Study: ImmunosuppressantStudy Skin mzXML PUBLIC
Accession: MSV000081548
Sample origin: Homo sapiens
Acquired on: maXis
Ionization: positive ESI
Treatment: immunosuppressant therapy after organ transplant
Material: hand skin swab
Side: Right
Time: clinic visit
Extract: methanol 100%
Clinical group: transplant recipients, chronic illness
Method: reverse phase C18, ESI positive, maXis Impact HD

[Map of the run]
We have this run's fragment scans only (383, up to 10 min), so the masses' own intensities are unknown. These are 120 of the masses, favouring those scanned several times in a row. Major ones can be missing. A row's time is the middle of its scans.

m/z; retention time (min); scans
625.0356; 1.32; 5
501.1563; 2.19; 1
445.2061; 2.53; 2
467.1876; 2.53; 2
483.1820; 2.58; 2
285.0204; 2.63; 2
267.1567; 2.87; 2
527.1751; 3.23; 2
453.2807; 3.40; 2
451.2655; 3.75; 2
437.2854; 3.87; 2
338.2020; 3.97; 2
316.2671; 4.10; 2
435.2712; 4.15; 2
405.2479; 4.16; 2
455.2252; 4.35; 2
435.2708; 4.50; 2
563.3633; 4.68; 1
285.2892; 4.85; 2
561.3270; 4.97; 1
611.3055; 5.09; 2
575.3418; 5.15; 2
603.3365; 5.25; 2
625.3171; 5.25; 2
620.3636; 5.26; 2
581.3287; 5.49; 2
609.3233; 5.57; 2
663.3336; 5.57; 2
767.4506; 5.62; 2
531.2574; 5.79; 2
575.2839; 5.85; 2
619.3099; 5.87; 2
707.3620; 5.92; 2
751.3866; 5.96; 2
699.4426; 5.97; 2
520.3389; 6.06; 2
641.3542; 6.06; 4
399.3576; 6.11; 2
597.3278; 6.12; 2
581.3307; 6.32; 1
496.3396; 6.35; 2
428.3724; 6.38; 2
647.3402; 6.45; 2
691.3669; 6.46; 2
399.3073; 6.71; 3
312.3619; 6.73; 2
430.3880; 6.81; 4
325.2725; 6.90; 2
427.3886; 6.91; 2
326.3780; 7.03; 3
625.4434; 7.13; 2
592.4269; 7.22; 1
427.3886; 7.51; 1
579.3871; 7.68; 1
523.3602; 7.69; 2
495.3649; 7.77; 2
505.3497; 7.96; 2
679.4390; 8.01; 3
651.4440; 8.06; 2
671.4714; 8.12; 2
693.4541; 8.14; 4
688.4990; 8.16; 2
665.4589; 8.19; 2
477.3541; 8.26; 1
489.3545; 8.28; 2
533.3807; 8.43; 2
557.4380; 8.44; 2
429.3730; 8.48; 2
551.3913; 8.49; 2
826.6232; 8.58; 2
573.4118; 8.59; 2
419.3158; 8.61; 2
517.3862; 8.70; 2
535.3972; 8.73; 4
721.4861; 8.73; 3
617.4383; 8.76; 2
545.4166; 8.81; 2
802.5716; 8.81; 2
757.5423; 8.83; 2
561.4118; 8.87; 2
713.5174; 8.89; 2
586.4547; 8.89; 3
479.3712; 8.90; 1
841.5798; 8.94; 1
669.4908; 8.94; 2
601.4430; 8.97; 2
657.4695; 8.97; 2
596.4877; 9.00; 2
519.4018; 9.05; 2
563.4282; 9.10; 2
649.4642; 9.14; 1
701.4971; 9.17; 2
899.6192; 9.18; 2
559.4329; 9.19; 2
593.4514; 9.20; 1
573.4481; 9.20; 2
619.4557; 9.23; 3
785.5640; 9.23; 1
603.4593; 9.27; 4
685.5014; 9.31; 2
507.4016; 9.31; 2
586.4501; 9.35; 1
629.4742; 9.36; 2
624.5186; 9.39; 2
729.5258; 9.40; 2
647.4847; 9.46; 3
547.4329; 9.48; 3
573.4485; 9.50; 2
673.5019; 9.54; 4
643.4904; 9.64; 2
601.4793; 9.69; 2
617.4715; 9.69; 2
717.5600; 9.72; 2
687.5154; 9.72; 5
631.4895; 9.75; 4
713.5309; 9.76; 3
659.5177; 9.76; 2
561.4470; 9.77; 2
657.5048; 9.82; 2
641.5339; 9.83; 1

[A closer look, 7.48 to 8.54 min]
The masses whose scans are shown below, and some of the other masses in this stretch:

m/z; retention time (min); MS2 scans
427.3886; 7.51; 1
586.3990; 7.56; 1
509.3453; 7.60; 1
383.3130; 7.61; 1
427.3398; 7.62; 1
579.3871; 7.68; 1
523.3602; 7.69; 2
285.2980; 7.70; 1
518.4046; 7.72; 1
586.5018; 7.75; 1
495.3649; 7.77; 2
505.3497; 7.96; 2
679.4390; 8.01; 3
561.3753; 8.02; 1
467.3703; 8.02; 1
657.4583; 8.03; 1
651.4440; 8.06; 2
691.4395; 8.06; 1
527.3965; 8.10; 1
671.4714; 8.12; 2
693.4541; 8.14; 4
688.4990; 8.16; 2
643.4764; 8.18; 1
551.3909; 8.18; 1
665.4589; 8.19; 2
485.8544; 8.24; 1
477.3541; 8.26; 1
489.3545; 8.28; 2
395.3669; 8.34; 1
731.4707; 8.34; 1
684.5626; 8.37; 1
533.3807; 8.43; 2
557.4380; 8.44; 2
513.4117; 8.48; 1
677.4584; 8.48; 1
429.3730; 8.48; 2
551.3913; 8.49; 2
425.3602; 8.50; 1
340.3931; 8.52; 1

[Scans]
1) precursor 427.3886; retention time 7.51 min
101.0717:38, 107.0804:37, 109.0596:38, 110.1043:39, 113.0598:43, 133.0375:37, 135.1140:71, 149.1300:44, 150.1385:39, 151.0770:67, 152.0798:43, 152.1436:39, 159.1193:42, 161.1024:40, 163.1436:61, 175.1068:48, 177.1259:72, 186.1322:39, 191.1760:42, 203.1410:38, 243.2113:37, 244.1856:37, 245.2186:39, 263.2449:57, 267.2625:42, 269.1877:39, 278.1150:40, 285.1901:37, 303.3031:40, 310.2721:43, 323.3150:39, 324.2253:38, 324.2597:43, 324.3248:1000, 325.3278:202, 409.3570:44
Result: Tentative composition C25H51N2O3+.
Candidates for C25H50N2O3 [M+H]+, with the chance of each:
carboxymethyl-dimethyl-[3-(octadecanoylamino)propyl]azanium, CCCCCCCCCCCCCCCCCC(=O)NCCC[N+](C)(C)CC(=O)[O-] (32%)
CC(C)CCCCCCCCCCCCCCC(=O)NCCC[N+](C)(C)CC(=O)[O-] (4%)
not listed (64%)

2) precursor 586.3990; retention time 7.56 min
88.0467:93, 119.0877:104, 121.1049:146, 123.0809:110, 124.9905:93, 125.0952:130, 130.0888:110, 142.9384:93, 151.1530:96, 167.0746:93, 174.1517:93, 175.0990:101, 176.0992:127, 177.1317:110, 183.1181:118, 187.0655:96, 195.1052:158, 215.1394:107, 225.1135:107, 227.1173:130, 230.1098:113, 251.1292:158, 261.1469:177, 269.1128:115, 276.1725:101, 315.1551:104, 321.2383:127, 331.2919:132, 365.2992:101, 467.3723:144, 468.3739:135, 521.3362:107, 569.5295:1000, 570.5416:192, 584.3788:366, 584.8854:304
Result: Fragments with one fitting formula: 123.0809 C8H11O+. No confident formula. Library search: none.

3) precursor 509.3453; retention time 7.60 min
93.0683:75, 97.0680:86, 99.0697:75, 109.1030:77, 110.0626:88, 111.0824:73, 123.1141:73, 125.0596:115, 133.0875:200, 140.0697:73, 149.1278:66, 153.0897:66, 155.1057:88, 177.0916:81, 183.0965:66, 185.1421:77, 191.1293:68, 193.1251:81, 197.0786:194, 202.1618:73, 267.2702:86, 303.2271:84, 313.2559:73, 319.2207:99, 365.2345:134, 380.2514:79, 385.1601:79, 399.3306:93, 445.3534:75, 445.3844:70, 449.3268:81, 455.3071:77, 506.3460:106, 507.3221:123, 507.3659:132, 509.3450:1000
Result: Neutral losses: C2H4O2 to 449.3268. Tentative composition C29H49O7+. This scan alone may not settle the call.

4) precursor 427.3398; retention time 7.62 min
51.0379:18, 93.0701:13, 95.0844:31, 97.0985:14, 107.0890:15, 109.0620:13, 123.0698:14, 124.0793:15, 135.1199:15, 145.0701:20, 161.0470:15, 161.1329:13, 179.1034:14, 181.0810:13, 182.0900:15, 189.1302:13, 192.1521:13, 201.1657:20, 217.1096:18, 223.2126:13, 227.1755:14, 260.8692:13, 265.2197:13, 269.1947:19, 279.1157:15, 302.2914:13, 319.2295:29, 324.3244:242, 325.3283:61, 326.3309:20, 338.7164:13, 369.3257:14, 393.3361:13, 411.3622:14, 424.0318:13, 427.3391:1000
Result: Fragments with one fitting formula: 161.1329 C12H17+, 93.0701 C7H9+. No confident formula. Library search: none.

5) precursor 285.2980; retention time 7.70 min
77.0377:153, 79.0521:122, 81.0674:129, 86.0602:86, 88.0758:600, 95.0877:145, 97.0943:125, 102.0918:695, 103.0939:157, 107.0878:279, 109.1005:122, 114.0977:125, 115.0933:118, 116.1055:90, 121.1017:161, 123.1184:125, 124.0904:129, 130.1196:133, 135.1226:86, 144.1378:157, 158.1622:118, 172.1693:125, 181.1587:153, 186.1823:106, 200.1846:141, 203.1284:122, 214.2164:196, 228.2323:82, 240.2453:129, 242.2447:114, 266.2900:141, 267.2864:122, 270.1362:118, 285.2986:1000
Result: Neutral losses: H2O to 267.2864. No confident formula. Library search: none.

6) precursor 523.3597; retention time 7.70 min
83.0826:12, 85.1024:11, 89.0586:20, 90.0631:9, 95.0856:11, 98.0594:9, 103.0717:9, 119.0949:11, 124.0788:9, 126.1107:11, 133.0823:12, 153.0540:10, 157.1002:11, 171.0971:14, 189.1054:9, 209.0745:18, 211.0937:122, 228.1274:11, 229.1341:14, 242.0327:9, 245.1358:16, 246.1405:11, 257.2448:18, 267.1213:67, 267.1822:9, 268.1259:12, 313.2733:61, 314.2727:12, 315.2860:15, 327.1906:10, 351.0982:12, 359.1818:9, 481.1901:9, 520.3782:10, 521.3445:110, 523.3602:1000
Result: Tentative composition C28H52NaO7+.

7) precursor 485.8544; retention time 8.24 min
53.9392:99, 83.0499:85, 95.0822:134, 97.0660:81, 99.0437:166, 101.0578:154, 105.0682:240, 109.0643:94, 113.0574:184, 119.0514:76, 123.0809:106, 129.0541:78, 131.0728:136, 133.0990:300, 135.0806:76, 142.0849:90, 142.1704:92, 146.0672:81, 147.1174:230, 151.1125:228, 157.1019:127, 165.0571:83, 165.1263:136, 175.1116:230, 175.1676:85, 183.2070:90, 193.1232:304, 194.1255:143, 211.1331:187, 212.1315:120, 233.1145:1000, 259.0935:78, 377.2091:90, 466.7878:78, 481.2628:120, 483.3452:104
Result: Fragments with one fitting formula: 157.1019 C12H13+, 151.1125 C10H15O+, 147.1174 C11H15+, 123.0809 C8H11O+, 83.0499 C5H7O+. No confident formula. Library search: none.

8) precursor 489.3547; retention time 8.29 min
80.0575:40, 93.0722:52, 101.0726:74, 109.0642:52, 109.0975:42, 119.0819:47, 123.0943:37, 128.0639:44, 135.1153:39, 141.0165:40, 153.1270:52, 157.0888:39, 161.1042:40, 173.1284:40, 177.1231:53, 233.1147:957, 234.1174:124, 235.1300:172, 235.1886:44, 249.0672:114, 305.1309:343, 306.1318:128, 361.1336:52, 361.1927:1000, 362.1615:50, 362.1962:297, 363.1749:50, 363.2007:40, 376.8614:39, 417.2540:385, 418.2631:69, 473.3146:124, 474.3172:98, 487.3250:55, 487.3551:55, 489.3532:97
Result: Tentative composition C28H50NaO5+. Much of the strong signal is not assigned to this ion.

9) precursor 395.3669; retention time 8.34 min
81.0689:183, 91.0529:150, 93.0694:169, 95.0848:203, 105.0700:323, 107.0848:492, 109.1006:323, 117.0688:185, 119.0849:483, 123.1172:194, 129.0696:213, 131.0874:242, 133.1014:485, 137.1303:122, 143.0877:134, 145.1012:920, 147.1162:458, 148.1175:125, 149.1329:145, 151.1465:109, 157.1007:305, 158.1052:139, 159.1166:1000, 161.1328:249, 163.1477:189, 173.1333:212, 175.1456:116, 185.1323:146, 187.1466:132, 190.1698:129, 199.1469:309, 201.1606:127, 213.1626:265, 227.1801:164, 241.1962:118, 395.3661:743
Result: Tentative composition C29H47+. Class: Steroids and steroid derivatives.
Candidates, with the chance of each:
Ikshusterol, CCC(CCC(C)C1CCC2C3C(O)C=C4CC(O)CCC4(C)C3CCC12C)C(C)C as [M+H-2H2O]+ (19%)
Stigmast-4-ene-3,6-diol, CCC(CCC(C)C1CCC2C3CC(O)C4=CC(O)CCC4(C)C3CCC12C)C(C)C as [M+H-2H2O]+ (4%)
CCC(CCC(C)C1CCC2C3C=CC4=CC=CCC4(C)C3CCC12C)C(C)C as [M+H]+ (4%)
not listed (73%)

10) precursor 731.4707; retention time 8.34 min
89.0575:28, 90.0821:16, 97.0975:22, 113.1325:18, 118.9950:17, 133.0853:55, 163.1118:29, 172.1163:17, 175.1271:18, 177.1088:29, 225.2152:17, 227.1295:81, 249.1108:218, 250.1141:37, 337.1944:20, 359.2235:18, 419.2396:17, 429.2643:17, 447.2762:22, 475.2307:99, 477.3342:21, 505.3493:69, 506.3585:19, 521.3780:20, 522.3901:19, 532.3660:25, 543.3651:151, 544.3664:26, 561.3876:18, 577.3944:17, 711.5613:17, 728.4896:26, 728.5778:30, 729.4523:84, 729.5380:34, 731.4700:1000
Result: Tentative composition C42H67O10+. The call may need more than this one scan.

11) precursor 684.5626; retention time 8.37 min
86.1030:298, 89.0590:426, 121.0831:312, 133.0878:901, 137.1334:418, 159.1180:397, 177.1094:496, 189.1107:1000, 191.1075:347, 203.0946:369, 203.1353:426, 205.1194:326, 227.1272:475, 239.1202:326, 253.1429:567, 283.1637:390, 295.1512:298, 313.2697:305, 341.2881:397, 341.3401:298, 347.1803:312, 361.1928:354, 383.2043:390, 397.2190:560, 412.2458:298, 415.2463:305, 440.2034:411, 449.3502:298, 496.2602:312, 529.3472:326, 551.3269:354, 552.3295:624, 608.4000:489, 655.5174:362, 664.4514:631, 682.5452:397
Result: Tentative composition C36H78NO10+. Much of the strong signal is not assigned to this ion.

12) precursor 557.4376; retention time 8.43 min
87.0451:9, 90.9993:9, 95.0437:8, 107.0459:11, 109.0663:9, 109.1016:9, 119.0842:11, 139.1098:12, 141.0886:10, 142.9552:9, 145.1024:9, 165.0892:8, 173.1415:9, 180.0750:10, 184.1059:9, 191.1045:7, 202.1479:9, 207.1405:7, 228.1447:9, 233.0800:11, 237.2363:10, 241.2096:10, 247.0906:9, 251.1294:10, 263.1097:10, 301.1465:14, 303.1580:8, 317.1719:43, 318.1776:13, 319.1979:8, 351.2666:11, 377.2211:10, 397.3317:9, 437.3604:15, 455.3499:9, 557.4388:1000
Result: Tentative composition C30H62NaO7+. This ion alone may not settle the call.

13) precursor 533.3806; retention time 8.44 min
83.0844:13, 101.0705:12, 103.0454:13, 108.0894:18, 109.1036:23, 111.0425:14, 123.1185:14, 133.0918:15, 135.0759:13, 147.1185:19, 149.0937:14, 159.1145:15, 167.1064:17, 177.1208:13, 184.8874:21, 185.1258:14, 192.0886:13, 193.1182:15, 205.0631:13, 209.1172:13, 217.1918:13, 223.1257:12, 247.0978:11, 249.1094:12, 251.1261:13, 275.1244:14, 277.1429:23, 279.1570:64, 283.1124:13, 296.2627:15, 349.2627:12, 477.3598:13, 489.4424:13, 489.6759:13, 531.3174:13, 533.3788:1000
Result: Tentative composition C30H54NaO6+. This ion alone may not settle the call.

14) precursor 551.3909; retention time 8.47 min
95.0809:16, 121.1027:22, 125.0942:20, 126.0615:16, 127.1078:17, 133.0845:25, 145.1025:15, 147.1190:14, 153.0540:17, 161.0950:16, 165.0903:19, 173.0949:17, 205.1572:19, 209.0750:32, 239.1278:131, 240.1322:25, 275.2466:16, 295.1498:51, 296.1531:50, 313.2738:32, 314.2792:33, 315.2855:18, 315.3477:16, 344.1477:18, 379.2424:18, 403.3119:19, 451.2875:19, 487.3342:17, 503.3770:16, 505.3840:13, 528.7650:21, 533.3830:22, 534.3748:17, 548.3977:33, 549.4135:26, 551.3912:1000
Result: Neutral losses: H2O to 533.3830. Tentative composition C30H56NaO7+. This ion alone may not settle the call.

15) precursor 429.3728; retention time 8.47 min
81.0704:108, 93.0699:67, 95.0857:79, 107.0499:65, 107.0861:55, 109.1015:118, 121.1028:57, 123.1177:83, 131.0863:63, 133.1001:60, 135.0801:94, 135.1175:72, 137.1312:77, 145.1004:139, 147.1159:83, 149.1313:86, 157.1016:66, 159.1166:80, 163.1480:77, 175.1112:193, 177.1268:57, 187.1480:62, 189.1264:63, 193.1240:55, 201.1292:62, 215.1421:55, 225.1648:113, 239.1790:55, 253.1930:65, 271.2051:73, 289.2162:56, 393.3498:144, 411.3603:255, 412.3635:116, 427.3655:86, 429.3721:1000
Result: Tentatively CCC(CCC(C)C1CCC2C3C(=O)C=C4CC(O)CCC4(C)C3CCC12C)C(C)C or a related isomer (C29H48O2, [M+H]+). Class: Steroids and steroid derivatives.
Candidates for C29H48O2 [M+H]+, with the chance of each:
CCC(CCC(C)C1CCC2C3C(=O)C=C4CC(O)CCC4(C)C3CCC12C)C(C)C (35%)
CCC(CCC(C)C1CCC2C3C(C=O)=C4CC(O)CCC4(C)C3CCC12C)C(C)C (7%)
Stigmastane-3,6-dione, CCC(CCC(C)C1CCC2C3CC(=O)C4CC(=O)CCC4(C)C3CCC12C)C(C)C (5%)
not listed (53%)

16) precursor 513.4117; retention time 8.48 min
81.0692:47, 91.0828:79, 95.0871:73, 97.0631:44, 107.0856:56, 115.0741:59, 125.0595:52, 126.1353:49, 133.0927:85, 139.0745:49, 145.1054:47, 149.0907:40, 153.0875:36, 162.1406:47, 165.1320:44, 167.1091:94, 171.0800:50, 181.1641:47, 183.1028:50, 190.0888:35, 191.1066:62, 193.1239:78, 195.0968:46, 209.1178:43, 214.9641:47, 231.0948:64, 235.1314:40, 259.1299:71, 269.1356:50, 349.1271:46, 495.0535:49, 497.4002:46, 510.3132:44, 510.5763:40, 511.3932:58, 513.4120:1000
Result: Tentative composition C28H58NaO6+. This ion alone may not settle the call.

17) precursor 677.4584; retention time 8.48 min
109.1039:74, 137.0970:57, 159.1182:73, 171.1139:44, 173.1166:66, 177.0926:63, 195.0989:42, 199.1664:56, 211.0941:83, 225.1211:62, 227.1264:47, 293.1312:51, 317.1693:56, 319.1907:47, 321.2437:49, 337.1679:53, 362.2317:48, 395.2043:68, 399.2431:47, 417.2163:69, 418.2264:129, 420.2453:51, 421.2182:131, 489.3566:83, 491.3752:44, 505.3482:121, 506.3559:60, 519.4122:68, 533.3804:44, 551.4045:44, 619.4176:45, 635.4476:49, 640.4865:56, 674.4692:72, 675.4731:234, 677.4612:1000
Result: Neutral losses: C2H2O to 635.4476. Fragments with one fitting formula: 137.0970 C9H13O+. No confident formula. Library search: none.

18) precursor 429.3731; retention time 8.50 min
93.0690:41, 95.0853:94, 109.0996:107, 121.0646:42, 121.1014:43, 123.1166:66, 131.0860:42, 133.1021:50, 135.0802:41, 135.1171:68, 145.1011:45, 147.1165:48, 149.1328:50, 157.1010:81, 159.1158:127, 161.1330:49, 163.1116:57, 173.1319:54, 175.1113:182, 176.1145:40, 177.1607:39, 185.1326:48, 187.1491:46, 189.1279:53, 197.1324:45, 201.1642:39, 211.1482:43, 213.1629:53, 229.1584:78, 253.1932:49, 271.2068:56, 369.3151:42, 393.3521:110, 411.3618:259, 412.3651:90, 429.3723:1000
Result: Neutral losses: H2O to 411.3618, 2 H2O to 393.3521. Tentatively CCC(CCC(C)C1CCC2C3C(=O)C=C4CC(O)CCC4(C)C3CCC12C)C(C)C or a related isomer (C29H48O2, [M+H]+). Class: Steroids and steroid derivatives.
Candidates for C29H48O2 [M+H]+, with the chance of each:
CCC(CCC(C)C1CCC2C3C(=O)C=C4CC(O)CCC4(C)C3CCC12C)C(C)C (24%)
6alpha-hydroxystigmast-4-en-3-one, CCC(CCC(C)C1CCC2C3CC(O)C4=CC(=O)CCC4(C)C3CCC12C)C(C)C (10%)
CCC(CCC(C)C1CCC2C3C(C=O)=C4CC(O)CCC4(C)C3CCC12C)C(C)C (5%)
not listed (61%)

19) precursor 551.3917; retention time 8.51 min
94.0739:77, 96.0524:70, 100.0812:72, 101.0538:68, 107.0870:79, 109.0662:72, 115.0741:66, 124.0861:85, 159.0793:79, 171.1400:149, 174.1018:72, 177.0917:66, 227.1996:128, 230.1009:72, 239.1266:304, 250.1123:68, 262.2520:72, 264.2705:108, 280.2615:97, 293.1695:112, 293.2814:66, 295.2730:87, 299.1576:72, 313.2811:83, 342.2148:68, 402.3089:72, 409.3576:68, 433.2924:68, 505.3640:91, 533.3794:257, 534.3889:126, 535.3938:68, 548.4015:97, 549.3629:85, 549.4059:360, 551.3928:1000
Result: Neutral losses: H2O to 533.3794. The ion is C30H56NaO7+. This ion alone may not settle the call.

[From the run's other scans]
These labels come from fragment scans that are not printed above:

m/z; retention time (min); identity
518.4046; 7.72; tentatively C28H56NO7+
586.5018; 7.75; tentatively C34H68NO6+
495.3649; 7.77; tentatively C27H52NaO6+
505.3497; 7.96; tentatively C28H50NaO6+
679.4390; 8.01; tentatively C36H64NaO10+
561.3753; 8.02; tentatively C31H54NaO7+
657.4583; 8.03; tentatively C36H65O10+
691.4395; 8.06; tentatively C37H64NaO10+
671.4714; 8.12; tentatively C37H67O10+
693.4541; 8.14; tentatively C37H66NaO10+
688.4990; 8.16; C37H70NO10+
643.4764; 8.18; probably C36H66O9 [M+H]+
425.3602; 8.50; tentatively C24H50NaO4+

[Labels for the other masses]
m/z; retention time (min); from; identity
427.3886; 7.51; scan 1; tentatively C25H51N2O3+
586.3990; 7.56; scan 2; not assigned
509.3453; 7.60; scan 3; tentatively C29H49O7+
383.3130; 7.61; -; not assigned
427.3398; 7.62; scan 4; not assigned
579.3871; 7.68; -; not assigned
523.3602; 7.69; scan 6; tentatively C28H52NaO7+
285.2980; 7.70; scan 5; not assigned
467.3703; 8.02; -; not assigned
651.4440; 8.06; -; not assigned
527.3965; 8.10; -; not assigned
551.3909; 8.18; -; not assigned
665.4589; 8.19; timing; probably [M+Na]+ of the molecule that gives 643.4764 (C36H66O9)
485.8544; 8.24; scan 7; not assigned
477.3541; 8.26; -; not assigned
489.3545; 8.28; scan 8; tentatively C28H50NaO5+ (the spectrum may be mixed)
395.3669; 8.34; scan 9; tentatively C29H47+
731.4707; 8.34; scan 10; tentatively C42H67O10+
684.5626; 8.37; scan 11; tentatively C36H78NO10+ (the spectrum may be mixed)
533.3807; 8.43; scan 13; tentatively C30H54NaO6+
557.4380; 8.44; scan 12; tentatively C30H62NaO7+
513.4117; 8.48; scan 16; tentatively C28H58NaO6+
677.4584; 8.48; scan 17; not assigned
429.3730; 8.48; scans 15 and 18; tentatively CCC(CCC(C)C1CCC2C3C(=O)C=C4CC(O)CCC4(C)C3CCC12C)C(C)C or an isomer, C29H48O2 [M+H]+
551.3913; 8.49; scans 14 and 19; tentatively C30H56NaO7+
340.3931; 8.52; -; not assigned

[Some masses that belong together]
- At 8.18 min, 2 masses probably come from one molecule, C36H66O9: 643.4764 [M+H]+ and 665.4589 [M+Na]+.